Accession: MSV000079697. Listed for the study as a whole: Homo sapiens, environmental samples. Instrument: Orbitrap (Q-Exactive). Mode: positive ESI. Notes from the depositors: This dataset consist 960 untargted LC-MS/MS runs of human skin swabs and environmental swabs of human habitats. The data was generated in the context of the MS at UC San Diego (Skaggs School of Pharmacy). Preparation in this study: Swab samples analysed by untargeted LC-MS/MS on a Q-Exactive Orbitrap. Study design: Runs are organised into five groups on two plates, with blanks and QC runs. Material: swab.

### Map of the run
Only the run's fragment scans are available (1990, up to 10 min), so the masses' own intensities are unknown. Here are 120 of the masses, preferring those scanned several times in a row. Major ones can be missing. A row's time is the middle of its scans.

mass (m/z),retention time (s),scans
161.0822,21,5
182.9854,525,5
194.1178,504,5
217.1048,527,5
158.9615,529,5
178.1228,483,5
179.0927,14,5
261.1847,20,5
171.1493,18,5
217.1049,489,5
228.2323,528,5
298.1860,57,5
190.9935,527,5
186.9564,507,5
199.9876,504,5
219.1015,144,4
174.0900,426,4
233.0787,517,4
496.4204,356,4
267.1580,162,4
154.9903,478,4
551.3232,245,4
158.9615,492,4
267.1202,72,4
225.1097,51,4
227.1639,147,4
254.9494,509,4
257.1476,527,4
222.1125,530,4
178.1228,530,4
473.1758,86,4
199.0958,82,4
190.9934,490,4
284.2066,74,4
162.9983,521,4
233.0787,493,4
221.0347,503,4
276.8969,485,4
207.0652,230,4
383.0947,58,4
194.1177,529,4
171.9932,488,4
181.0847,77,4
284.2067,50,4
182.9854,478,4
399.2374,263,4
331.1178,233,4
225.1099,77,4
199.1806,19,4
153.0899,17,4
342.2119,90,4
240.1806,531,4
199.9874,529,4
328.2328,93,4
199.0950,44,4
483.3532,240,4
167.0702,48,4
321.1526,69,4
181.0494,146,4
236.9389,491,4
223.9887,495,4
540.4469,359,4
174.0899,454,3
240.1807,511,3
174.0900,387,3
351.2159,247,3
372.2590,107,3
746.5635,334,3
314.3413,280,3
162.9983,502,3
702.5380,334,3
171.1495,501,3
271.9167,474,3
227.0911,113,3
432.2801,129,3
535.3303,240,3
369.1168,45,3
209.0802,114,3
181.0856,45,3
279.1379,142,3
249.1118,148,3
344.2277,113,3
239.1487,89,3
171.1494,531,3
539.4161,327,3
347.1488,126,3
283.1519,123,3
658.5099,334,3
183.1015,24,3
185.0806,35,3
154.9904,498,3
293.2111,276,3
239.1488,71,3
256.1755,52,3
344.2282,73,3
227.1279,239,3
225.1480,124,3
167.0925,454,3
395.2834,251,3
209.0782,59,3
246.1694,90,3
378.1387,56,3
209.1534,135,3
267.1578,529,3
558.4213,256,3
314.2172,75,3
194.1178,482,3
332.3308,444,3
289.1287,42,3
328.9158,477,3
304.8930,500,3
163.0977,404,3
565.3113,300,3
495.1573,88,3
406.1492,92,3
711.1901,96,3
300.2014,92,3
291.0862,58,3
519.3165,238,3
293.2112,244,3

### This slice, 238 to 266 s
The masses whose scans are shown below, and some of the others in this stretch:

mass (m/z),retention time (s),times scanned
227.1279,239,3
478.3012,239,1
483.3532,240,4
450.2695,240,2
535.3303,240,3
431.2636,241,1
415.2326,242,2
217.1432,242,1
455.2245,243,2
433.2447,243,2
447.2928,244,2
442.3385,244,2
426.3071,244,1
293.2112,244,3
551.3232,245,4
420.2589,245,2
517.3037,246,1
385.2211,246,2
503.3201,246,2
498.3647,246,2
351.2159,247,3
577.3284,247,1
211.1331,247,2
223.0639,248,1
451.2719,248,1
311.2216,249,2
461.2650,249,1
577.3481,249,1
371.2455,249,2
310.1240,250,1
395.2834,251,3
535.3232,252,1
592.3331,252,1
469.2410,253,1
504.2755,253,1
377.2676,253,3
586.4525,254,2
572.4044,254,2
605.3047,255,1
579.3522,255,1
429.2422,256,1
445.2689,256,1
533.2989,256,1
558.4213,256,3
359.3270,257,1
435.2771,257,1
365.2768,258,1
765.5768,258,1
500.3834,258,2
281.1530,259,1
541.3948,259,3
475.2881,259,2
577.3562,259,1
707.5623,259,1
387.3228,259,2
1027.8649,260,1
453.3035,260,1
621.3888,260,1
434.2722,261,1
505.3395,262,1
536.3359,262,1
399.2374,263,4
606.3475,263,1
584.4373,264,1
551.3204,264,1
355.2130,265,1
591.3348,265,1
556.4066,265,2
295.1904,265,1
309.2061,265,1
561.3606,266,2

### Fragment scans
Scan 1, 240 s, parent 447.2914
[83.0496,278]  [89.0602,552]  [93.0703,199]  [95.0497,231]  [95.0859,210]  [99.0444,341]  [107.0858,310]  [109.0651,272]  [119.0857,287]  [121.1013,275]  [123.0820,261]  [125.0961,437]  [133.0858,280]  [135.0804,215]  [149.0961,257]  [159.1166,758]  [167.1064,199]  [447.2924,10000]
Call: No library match. No confident formula. Small ions: 159.1166 C12H15+, 149.0961 C10H13O+, 135.0804 C9H11O+, 125.0961 C8H13O+, 121.1013 C9H13+, 119.0857 C9H11+, 109.0651 C7H9O+, 107.0858 C8H11+, 99.0444 C5H7O2+, 95.0859 C7H11+, 95.0497 C6H7O+, 93.0703 C7H9+, 89.0602 C4H9O2+, 83.0496 C5H7O+. Possible markers: 89.0602 (polyethylene glycol unit).

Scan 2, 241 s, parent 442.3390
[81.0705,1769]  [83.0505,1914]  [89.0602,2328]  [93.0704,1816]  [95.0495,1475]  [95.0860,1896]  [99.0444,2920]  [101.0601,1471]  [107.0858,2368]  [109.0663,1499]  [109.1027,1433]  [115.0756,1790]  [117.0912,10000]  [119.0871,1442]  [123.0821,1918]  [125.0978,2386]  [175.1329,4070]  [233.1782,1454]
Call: Tentatively PPG (7), CC(O)COC(C)COC(C)COC(C)COC(C)COC(C)COC(C)CO or a related isomer (C21H44O8, [M+NH4]+).
Structure candidates for C21H44O8 [M+NH4]+, most likely first: PPG (7), CC(O)COC(C)COC(C)COC(C)COC(C)COC(C)COC(C)CO, p=0.21; none of these, p=0.79
Annotated peaks: m/z 233.1782 C15H23NO+•; m/z 175.1329 C9H19O3+; m/z 117.0912 C6H13O2+; m/z 115.0756 C6H11O2+; m/z 107.0858 C8H11+; m/z 101.0601 C5H9O2+; m/z 99.0444 C5H7O2+; m/z 95.0860 C7H11+; m/z 95.0495 C6H7O+; m/z 93.0704 C7H9+; m/z 89.0602 C4H9O2+; m/z 81.0705 C6H9+

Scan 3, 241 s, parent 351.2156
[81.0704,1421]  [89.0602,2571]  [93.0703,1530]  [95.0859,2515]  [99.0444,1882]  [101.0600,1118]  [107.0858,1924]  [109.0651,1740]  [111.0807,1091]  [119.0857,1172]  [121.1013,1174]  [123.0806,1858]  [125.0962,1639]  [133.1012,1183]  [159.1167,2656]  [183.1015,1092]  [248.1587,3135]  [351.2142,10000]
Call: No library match. No confident formula. Small ions: 159.1167 C12H15+, 125.0962 C8H13O+, 123.0806 C8H11O+, 121.1013 C9H13+, 119.0857 C9H11+, 111.0807 C7H11O+, 109.0651 C7H9O+, 107.0858 C8H11+, 101.0600 C5H9O2+, 99.0444 C5H7O2+, 95.0859 C7H11+, 93.0703 C7H9+, 89.0602 C4H9O2+, 81.0704 C6H9+. Possible markers: 89.0602 (polyethylene glycol unit).

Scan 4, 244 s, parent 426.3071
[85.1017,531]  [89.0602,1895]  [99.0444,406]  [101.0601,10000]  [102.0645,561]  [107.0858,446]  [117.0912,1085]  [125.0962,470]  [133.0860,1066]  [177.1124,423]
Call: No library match. No confident formula. Small ions: 117.0912 C6H13O2+, 101.0601 C5H9O2+, 89.0602 C4H9O2+, 85.1017 C6H13+. Possible markers: 89.0602 (polyethylene glycol unit).

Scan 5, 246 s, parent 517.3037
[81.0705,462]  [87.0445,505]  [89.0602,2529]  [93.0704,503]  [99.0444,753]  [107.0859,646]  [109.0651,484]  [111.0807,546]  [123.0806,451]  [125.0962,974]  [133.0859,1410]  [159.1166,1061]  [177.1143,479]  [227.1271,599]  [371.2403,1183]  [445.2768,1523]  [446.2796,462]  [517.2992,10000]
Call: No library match. No confident formula. Small ions: 159.1166 C12H15+, 125.0962 C8H13O+, 123.0806 C8H11O+, 111.0807 C7H11O+, 109.0651 C7H9O+, 107.0859 C8H11+, 99.0444 C5H7O2+, 93.0704 C7H9+, 89.0602 C4H9O2+, 87.0445 C4H7O2+, 81.0705 C6H9+. Possible markers: 89.0602 (polyethylene glycol unit).

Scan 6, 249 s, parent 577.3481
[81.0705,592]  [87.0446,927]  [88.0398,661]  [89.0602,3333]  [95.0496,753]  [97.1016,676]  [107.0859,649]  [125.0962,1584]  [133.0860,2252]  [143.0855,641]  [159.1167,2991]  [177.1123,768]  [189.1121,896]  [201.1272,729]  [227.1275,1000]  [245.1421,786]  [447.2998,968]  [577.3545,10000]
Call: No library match. Ranked ion formulas (unconfirmed): C31H49N2O8+, score 0.45. Small ions: 159.1167 C12H15+, 143.0855 C11H11+, 125.0962 C8H13O+, 107.0859 C8H11+, 97.1016 C7H13+, 95.0496 C6H7O+, 89.0602 C4H9O2+, 88.0398 C3H6NO2+, 87.0446 C4H7O2+, 81.0705 C6H9+. Possible markers: 89.0602 (polyethylene glycol unit).

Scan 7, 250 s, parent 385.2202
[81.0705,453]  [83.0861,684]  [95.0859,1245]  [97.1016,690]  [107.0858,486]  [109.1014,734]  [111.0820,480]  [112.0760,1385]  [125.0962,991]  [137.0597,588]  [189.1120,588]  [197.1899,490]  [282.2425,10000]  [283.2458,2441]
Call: Ion formula probably C20H33O7+. This ion alone may not settle the call. Much of the strong signal is not assigned to this ion.

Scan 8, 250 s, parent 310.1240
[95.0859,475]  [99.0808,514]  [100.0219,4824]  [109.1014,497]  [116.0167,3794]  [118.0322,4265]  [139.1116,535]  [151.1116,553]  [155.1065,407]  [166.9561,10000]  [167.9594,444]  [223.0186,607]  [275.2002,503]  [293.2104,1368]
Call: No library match. No confident formula. Small ions: 151.1116 C10H15O+, 99.0808 C6H11O+.

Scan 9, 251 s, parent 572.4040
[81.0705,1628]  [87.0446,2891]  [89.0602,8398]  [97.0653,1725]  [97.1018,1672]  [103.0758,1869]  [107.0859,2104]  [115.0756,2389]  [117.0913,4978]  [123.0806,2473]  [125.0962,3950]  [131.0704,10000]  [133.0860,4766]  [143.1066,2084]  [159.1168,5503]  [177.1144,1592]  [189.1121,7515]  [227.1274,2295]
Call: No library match. No confident formula. Small ions: 159.1168 C12H15+, 143.1066 C8H15O2+, 131.0704 C6H11O3+, 125.0962 C8H13O+, 123.0806 C8H11O+, 117.0913 C6H13O2+, 115.0756 C6H11O2+, 107.0859 C8H11+, 103.0758 C5H11O2+, 97.1018 C7H13+, 97.0653 C6H9O+, 89.0602 C4H9O2+, 87.0446 C4H7O2+, 81.0705 C6H9+. Possible markers: 89.0602 (polyethylene glycol unit).

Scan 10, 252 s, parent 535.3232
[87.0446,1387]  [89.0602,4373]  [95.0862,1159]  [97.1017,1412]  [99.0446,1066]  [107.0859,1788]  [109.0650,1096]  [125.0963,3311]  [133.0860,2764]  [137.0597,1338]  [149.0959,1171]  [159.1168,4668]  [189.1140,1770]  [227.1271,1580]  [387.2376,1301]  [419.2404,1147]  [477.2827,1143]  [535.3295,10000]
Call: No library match. Ranked ion formulas (unconfirmed): C25H47N2O10+, score 0.11. Small ions: 159.1168 C12H15+, 125.0963 C8H13O+, 109.0650 C7H9O+, 107.0859 C8H11+, 99.0446 C5H7O2+, 97.1017 C7H13+, 95.0862 C7H11+, 89.0602 C4H9O2+, 87.0446 C4H7O2+. Possible markers: 89.0602 (polyethylene glycol unit).

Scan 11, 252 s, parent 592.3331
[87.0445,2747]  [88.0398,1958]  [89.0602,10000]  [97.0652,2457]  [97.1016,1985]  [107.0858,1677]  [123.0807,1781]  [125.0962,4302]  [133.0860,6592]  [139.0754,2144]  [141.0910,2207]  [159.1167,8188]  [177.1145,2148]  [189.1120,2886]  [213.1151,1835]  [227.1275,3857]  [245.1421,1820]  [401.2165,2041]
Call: Ion formula probably C28H50NO12+. This ion alone may not settle the call.
Annotated peaks: m/z 401.2165 C20H33O8+; m/z 245.1421 C15H19NO2+•; m/z 227.1275 C12H19O4+; m/z 213.1151 C14H15NO+•; m/z 189.1120 C9H17O4+; m/z 159.1167 C12H15+; m/z 141.0910 C8H13O2+; m/z 139.0754 C8H11O2+; m/z 125.0962 C8H13O+; m/z 123.0807 C8H11O+; m/z 107.0858 C8H11+; m/z 97.1016 C7H13+; m/z 97.0652 C6H9O+; m/z 89.0602 C4H9O2+; m/z 88.0398 C3H6NO2+; m/z 87.0445 C4H7O2+

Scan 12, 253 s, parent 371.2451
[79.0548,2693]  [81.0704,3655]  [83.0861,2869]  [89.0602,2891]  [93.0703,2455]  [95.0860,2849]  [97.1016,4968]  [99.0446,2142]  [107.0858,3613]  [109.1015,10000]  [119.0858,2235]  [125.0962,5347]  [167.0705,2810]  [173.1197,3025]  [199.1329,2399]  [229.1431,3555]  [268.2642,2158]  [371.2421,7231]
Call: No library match. No confident formula. Small ions: 125.0962 C8H13O+, 119.0858 C9H11+, 109.1015 C8H13+, 107.0858 C8H11+, 99.0446 C5H7O2+, 97.1016 C7H13+, 95.0860 C7H11+, 93.0703 C7H9+, 89.0602 C4H9O2+, 83.0861 C6H11+, 81.0704 C6H9+, 79.0548 C6H7+. Possible markers: 89.0602 (polyethylene glycol unit).

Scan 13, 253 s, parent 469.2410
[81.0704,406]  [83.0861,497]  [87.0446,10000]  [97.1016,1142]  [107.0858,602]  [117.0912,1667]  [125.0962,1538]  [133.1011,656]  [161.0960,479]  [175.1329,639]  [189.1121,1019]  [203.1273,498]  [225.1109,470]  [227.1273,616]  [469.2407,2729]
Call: Ion formula probably C22H38NaO9+.
Annotated peaks: m/z 469.2407 C22H38NaO9+ (precursor); m/z 227.1273 C12H19O4+; m/z 203.1273 C10H19O4+; m/z 189.1121 C9H17O4+; m/z 175.1329 C9H19O3+; m/z 161.0960 C11H13O+; m/z 125.0962 C8H13O+; m/z 117.0912 C6H13O2+; m/z 107.0858 C8H11+; m/z 97.1016 C7H13+; m/z 87.0446 C4H7O2+; m/z 83.0861 C6H11+; m/z 81.0704 C6H9+

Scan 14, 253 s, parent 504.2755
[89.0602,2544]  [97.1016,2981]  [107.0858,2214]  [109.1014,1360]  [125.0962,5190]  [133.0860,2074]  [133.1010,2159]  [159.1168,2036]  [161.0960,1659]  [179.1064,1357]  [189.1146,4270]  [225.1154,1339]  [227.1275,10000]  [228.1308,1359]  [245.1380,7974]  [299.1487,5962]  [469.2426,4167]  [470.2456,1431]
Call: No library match. No confident formula. Small ions: 159.1168 C12H15+, 125.0962 C8H13O+, 109.1014 C8H13+, 107.0858 C8H11+, 97.1016 C7H13+, 89.0602 C4H9O2+. Possible markers: 89.0602 (polyethylene glycol unit).

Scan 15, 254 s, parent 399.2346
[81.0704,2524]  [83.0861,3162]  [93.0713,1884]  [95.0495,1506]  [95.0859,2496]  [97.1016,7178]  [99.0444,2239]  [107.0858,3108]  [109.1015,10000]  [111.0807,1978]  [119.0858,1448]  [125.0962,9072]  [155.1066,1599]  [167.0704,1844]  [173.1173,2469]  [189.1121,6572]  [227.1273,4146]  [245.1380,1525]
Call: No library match. Ranked ion formulas (unconfirmed): C19H36NaO7+, score 0.18. Small ions: 173.1173 C9H17O3+, 155.1066 C9H15O2+, 125.0962 C8H13O+, 119.0858 C9H11+, 111.0807 C7H11O+, 109.1015 C8H13+, 107.0858 C8H11+, 99.0444 C5H7O2+, 97.1016 C7H13+, 95.0859 C7H11+, 95.0495 C6H7O+, 83.0861 C6H11+, 81.0704 C6H9+.

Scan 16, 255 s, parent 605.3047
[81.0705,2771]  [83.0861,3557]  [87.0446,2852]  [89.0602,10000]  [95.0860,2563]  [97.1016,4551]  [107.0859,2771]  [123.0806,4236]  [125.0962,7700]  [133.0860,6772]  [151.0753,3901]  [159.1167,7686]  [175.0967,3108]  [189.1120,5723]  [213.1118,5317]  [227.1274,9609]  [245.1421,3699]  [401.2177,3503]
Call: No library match. No confident formula. Small ions: 159.1167 C12H15+, 125.0962 C8H13O+, 123.0806 C8H11O+, 107.0859 C8H11+, 97.1016 C7H13+, 95.0860 C7H11+, 89.0602 C4H9O2+, 87.0446 C4H7O2+, 83.0861 C6H11+, 81.0705 C6H9+. Possible markers: 89.0602 (polyethylene glycol unit).

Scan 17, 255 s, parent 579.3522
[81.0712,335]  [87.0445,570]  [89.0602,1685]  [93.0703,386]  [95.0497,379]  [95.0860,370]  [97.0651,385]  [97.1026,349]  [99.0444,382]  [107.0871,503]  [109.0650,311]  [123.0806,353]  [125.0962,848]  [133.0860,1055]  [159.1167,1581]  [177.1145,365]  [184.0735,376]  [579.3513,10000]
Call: Ion formula probably C32H51O9+. A better scan would help confirm this.
Annotated peaks: m/z 579.3513 C32H51O9+ (precursor); m/z 159.1167 C12H15+; m/z 125.0962 C8H13O+; m/z 123.0806 C8H11O+; m/z 109.0650 C7H9O+; m/z 99.0444 C5H7O2+; m/z 97.0651 C6H9O+; m/z 95.0860 C7H11+; m/z 95.0497 C6H7O+; m/z 93.0703 C7H9+; m/z 87.0445 C4H7O2+

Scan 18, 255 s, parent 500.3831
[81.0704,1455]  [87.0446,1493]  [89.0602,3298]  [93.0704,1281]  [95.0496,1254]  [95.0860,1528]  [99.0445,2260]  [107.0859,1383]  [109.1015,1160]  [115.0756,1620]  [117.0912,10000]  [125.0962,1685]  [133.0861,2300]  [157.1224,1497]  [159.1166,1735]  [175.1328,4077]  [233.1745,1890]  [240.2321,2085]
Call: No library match. No confident formula. Small ions: 159.1166 C12H15+, 157.1224 C9H17O2+, 125.0962 C8H13O+, 117.0912 C6H13O2+, 115.0756 C6H11O2+, 109.1015 C8H13+, 107.0859 C8H11+, 99.0445 C5H7O2+, 95.0860 C7H11+, 95.0496 C6H7O+, 93.0704 C7H9+, 89.0602 C4H9O2+, 87.0446 C4H7O2+, 81.0704 C6H9+. Possible markers: 89.0602 (polyethylene glycol unit).

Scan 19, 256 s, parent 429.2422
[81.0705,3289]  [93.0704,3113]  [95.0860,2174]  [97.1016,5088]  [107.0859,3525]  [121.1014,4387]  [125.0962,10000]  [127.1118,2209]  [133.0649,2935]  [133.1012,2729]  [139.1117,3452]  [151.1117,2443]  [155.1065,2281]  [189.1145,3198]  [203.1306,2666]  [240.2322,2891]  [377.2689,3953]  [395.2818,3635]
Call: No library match. No confident formula. Small ions: 155.1065 C9H15O2+, 151.1117 C10H15O+, 139.1117 C9H15O+, 127.1118 C8H15O+, 125.0962 C8H13O+, 121.1014 C9H13+, 107.0859 C8H11+, 97.1016 C7H13+, 95.0860 C7H11+, 93.0704 C7H9+, 81.0705 C6H9+.

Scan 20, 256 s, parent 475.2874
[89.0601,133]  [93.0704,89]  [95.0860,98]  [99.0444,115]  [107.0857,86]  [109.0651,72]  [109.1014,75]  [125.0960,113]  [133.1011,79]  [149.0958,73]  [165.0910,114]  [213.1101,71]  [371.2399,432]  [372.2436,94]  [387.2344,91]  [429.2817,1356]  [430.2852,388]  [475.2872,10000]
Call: Ion formula probably C28H43O4S+. A better scan would help confirm this.
Structure candidates for C28H42O4S [M+H]+, most likely first: CSC(=O)CCC1(C)C(C)CCC2(C)C3CCC4(C)CCC(C)(C(=O)O)CC4C3=CC(=O)C12, p=0.10; none of these, p=0.90
Annotated peaks: m/z 475.2872 C28H43O4S+ (precursor); m/z 429.2817 C27H41O2S+; m/z 387.2344 C24H35O2S+; m/z 371.2399 C24H35OS+; m/z 165.0910 C10H13O2+; m/z 149.0958 C10H13O+; m/z 125.0960 C8H13O+; m/z 109.1014 C8H13+; m/z 109.0651 C7H9O+; m/z 107.0857 C8H11+; m/z 99.0444 C5H7O2+; m/z 95.0860 C7H11+; m/z 93.0704 C7H9+

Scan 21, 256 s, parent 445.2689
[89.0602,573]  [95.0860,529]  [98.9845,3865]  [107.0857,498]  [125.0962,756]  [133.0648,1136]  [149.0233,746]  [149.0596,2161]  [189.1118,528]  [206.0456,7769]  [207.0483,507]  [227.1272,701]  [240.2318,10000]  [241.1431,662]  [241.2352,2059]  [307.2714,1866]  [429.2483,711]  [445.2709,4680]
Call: [M+Na]+ of C20H42N2O5S; probably CCCCCCCCCCCC(=O)NCCC[N+](C)(C)CC(O)CS(=O)(=O)[O-] or a near isomer.
Annotated peaks: m/z 445.2709 C20H42N2NaO5S+ (precursor); m/z 307.2714 C17H36N2NaO+; m/z 241.1431 C13H21O4+; m/z 240.2318 C15H30NO+; m/z 227.1272 C12H19O4+; m/z 189.1118 C9H17O4+; m/z 149.0596 C9H9O2+; m/z 149.0233 C8H5O3+; m/z 133.0648 C9H9O+; m/z 125.0962 C8H13O+; m/z 107.0857 C8H11+; m/z 95.0860 C7H11+

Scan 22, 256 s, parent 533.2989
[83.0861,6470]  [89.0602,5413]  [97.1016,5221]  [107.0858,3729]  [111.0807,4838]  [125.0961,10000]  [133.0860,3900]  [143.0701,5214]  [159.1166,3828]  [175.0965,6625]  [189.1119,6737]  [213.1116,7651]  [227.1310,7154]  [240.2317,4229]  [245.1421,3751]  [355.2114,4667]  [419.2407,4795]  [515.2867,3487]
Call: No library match. No confident formula. Small ions: 159.1166 C12H15+, 143.0701 C7H11O3+, 125.0961 C8H13O+, 111.0807 C7H11O+, 107.0858 C8H11+, 97.1016 C7H13+, 89.0602 C4H9O2+, 83.0861 C6H11+. Possible markers: 89.0602 (polyethylene glycol unit).

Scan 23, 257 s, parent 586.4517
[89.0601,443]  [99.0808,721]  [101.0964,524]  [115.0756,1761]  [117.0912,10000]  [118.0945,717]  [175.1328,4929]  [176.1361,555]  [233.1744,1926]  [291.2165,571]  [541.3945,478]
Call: Ion C29H64NO10+, likely [M+NH4]+ of C29H60O10; structure open. Class: Organooxygen compounds.
Structure candidates for C29H60O10 [M+NH4]+, most likely first: CCOCC(C)OCC(C)OCC(C)OCC(C)OCC(C)OCC(C)OCC(C)OCC(C)OCC(C)O, p=0.35; CCOC(C)COC(C)COC(C)COC(C)COC(C)COC(C)COC(C)COC(C)COC(C)CO, p=0.27; none of these, p=0.38
Annotated peaks: m/z 541.3945 C27H57O10+; m/z 291.2165 C15H31O5+; m/z 233.1744 C12H25O4+; m/z 175.1328 C9H19O3+; m/z 117.0912 C6H13O2+; m/z 115.0756 C6H11O2+; m/z 101.0964 C6H13O+; m/z 99.0808 C6H11O+; m/z 89.0601 C4H9O2+

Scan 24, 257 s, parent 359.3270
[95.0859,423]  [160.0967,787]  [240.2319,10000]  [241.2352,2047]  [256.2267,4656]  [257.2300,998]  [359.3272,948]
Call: [M]+ of C20H43N2O3; probably CCCCCCCCCCCC(=O)NCCC[N+](C)(C)CC(O)CO or a near isomer. Class: Fatty Acyls.
Annotated peaks: m/z 359.3272 C20H43N2O3+ (precursor); m/z 256.2267 C15H30NO2+; m/z 240.2319 C15H30NO+; m/z 160.0967 C7H14NO3+; m/z 95.0859 C7H11+

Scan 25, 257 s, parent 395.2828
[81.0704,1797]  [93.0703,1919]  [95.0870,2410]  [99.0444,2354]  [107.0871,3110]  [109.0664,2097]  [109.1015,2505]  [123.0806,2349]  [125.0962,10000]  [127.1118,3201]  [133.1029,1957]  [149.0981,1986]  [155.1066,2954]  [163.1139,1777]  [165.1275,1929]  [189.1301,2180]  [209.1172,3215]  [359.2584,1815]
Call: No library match. No confident formula. Small ions: 165.1275 C11H17O+, 155.1066 C9H15O2+, 127.1118 C8H15O+, 125.0962 C8H13O+, 123.0806 C8H11O+, 109.1015 C8H13+, 99.0444 C5H7O2+, 93.0703 C7H9+, 81.0704 C6H9+.

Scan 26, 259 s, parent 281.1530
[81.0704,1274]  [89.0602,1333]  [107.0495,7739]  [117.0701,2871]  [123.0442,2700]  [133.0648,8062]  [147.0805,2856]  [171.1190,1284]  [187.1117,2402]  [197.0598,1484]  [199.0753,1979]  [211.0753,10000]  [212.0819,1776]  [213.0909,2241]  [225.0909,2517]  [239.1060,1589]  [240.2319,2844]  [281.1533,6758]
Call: Ion C19H21O2+, likely [M+H]+ of C19H20O2; structure open.
Structure candidates for C19H20O2 [M+H]+, most likely first: Oc1ccc2cc1Oc1ccc(cc1)CCCC=CCC2, p=0.46; none of these, p=0.54
Annotated peaks: m/z 281.1533 C19H21O2+ (precursor); m/z 239.1060 C16H15O2+; m/z 225.0909 C15H13O2+; m/z 213.0909 C14H13O2+; m/z 211.0753 C14H11O2+; m/z 199.0753 C13H11O2+; m/z 197.0598 C13H9O2+; m/z 187.1117 C13H15O+; m/z 147.0805 C10H11O+; m/z 133.0648 C9H9O+; m/z 123.0442 C7H7O2+; m/z 117.0701 C9H9+; m/z 107.0495 C7H7O+; m/z 81.0704 C6H9+

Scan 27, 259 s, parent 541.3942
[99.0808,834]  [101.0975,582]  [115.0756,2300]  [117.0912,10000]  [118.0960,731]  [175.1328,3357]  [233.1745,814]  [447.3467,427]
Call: [M+H]+ of C27H56O10; best candidate, uncertain: PPG (9), CC(O)COC(C)COC(C)COC(C)COC(C)COC(C)COC(C)COC(C)COC(C)CO. Class: Organooxygen compounds.
Structure candidates for C27H56O10 [M+H]+, most likely first: PPG (9), CC(O)COC(C)COC(C)COC(C)COC(C)COC(C)COC(C)COC(C)COC(C)CO, p=0.67; none of these, p=0.33
Annotated peaks: m/z 233.1745 C12H25O4+; m/z 175.1328 C9H19O3+; m/z 117.0912 C6H13O2+; m/z 115.0756 C6H11O2+; m/z 99.0808 C6H11O+

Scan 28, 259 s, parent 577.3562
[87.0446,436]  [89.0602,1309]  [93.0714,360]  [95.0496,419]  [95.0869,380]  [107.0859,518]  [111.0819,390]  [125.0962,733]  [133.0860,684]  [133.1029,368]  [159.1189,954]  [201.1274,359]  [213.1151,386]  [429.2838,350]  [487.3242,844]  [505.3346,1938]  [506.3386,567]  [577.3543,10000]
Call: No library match. No confident formula. Small ions: 125.0962 C8H13O+, 107.0859 C8H11+, 95.0496 C6H7O+, 89.0602 C4H9O2+, 87.0446 C4H7O2+. Possible markers: 89.0602 (polyethylene glycol unit).

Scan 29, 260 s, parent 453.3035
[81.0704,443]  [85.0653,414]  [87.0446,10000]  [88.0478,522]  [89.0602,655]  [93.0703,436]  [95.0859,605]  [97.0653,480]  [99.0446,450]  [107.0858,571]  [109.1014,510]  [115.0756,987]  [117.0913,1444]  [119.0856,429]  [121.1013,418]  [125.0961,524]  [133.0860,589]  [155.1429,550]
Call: Ion C22H45O9+, likely [M+H]+ of C22H44O9; structure open.
Annotated peaks: m/z 155.1429 C10H19O+; m/z 125.0961 C8H13O+; m/z 121.1013 C9H13+; m/z 119.0856 C9H11+; m/z 117.0913 C6H13O2+; m/z 115.0756 C6H11O2+; m/z 109.1014 C8H13+; m/z 107.0858 C8H11+; m/z 99.0446 C5H7O2+; m/z 97.0653 C6H9O+; m/z 95.0859 C7H11+; m/z 93.0703 C7H9+; m/z 89.0602 C4H9O2+; m/z 87.0446 C4H7O2+; m/z 85.0653 C5H9O+; m/z 81.0704 C6H9+

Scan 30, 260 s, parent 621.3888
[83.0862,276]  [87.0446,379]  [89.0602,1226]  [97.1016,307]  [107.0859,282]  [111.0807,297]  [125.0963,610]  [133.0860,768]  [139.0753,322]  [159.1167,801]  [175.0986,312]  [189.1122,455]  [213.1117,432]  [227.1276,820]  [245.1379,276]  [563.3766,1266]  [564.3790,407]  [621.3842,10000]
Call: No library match. No confident formula. Small ions: 159.1167 C12H15+, 125.0963 C8H13O+, 111.0807 C7H11O+, 107.0859 C8H11+, 97.1016 C7H13+, 89.0602 C4H9O2+, 87.0446 C4H7O2+, 83.0862 C6H11+. Possible markers: 89.0602 (polyethylene glycol unit).

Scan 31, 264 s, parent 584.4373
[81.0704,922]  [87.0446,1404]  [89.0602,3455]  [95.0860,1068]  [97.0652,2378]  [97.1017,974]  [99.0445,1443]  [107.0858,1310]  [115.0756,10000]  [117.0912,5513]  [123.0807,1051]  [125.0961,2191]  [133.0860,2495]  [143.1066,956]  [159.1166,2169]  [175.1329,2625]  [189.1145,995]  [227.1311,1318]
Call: Ion formula probably C29H62NO10+. This ion alone may not settle the call.
Annotated peaks: m/z 227.1311 C15H17NO+•; m/z 175.1329 C9H19O3+; m/z 159.1166 C12H15+; m/z 143.1066 C8H15O2+; m/z 125.0961 C8H13O+; m/z 123.0807 C8H11O+; m/z 117.0912 C6H13O2+; m/z 115.0756 C6H11O2+; m/z 107.0858 C8H11+; m/z 99.0445 C5H7O2+; m/z 97.1017 C7H13+; m/z 97.0652 C6H9O+; m/z 95.0860 C7H11+; m/z 89.0602 C4H9O2+; m/z 87.0446 C4H7O2+; m/z 81.0704 C6H9+

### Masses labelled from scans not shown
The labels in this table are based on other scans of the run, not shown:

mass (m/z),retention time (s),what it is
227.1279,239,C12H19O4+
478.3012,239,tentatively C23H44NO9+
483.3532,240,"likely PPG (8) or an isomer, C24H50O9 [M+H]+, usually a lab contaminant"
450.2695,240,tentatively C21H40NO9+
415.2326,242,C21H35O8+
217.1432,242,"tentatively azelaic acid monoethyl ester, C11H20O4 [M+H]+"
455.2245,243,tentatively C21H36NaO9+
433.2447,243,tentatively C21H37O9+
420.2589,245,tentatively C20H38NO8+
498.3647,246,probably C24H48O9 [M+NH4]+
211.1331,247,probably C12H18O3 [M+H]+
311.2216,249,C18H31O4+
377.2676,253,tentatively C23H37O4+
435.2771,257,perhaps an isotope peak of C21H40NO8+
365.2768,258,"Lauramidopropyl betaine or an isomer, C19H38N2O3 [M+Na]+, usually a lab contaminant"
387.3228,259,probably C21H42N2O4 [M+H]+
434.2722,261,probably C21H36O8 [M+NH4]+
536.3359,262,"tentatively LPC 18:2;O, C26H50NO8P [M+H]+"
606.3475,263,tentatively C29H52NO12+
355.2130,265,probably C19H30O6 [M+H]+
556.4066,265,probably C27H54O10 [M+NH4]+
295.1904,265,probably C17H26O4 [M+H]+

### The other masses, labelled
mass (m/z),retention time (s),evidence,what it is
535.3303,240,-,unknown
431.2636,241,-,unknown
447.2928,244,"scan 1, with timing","probably [M+Na]+ of the molecule that gives 442.3385 (tentatively PPG (7) or an isomer), usually a lab contaminant"
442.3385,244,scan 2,"tentatively PPG (7) or an isomer, C21H44O8 [M+NH4]+, usually a lab contaminant"
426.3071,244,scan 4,unknown
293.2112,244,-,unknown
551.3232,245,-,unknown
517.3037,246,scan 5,unknown
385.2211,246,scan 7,tentatively C20H33O7+ (the spectrum may be mixed)
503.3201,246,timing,probably [M+Na]+ of the molecule that gives 498.3647 (C24H48O9)
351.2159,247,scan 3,unknown
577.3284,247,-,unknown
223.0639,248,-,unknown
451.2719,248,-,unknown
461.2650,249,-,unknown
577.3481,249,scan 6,unknown
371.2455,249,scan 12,unknown
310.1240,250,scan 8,unknown
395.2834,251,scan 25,unknown
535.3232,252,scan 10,unknown
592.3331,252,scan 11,tentatively C28H50NO12+
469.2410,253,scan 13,tentatively C22H38NaO9+
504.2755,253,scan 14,unknown
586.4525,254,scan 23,probably C29H60O10 [M+NH4]+
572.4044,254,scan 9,unknown
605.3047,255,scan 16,unknown
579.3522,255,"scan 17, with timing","tentatively C32H51O9+, though it may just be [M+K]+ of the molecule that gives 541.3948 (tentatively PPG (9)), usually a lab contaminant"
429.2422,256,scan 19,unknown
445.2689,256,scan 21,"likely CCCCCCCCCCCC(=O)NCCC[N+](C)(C)CC(O)CS(=O)(=O)[O-] or an isomer, C20H42N2O5S [M+Na]+, usually a lab contaminant"
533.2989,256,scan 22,unknown
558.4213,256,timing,"probably [M+NH4]+ of the molecule that gives 541.3948 (tentatively PPG (9)), usually a lab contaminant"
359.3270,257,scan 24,"likely CCCCCCCCCCCC(=O)NCCC[N+](C)(C)CC(O)CO or an isomer, C20H43N2O3 [M]+, usually a lab contaminant"
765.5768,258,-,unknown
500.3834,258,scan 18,unknown
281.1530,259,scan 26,probably C19H20O2 [M+H]+
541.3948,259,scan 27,"tentatively PPG (9), C27H56O10 [M+H]+, usually a lab contaminant"
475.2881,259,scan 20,tentatively C28H43O4S+
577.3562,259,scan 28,unknown
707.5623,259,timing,"probably [2M+Na]+ of the molecule that gives 365.2768 (Lauramidopropyl betaine or an isomer), usually a lab contaminant"
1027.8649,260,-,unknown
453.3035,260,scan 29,probably C22H44O9 [M+H]+
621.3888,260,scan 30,unknown
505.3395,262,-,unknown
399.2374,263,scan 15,unknown
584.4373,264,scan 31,tentatively C29H62NO10+
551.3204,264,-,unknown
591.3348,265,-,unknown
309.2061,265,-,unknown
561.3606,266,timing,probably [M+Na]+ of the molecule that gives 556.4066 (C27H54O10)

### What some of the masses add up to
- At 244 s, 2 masses probably come from one molecule, tentatively PPG (7) or an isomer (C21H44O8), usually a lab contaminant: 442.3385 [M+NH4]+ and 447.2928 [M+Na]+.
- At 246 s, 2 masses probably come from one molecule, C24H48O9: 498.3647 [M+NH4]+ and 503.3201 [M+Na]+.
- At 258 s, 2 masses probably come from one molecule, Lauramidopropyl betaine or an isomer (C19H38N2O3), usually a lab contaminant: 365.2768 [M+Na]+ and 707.5623 [2M+Na]+.
- At 259 s, 2 masses probably come from one molecule, tentatively PPG (9) (C27H56O10), usually a lab contaminant: 541.3948 [M+H]+ and 558.4213 [M+NH4]+.
- At 265 s, 2 masses probably come from one molecule, C27H54O10: 556.4066 [M+NH4]+ and 561.3606 [M+Na]+.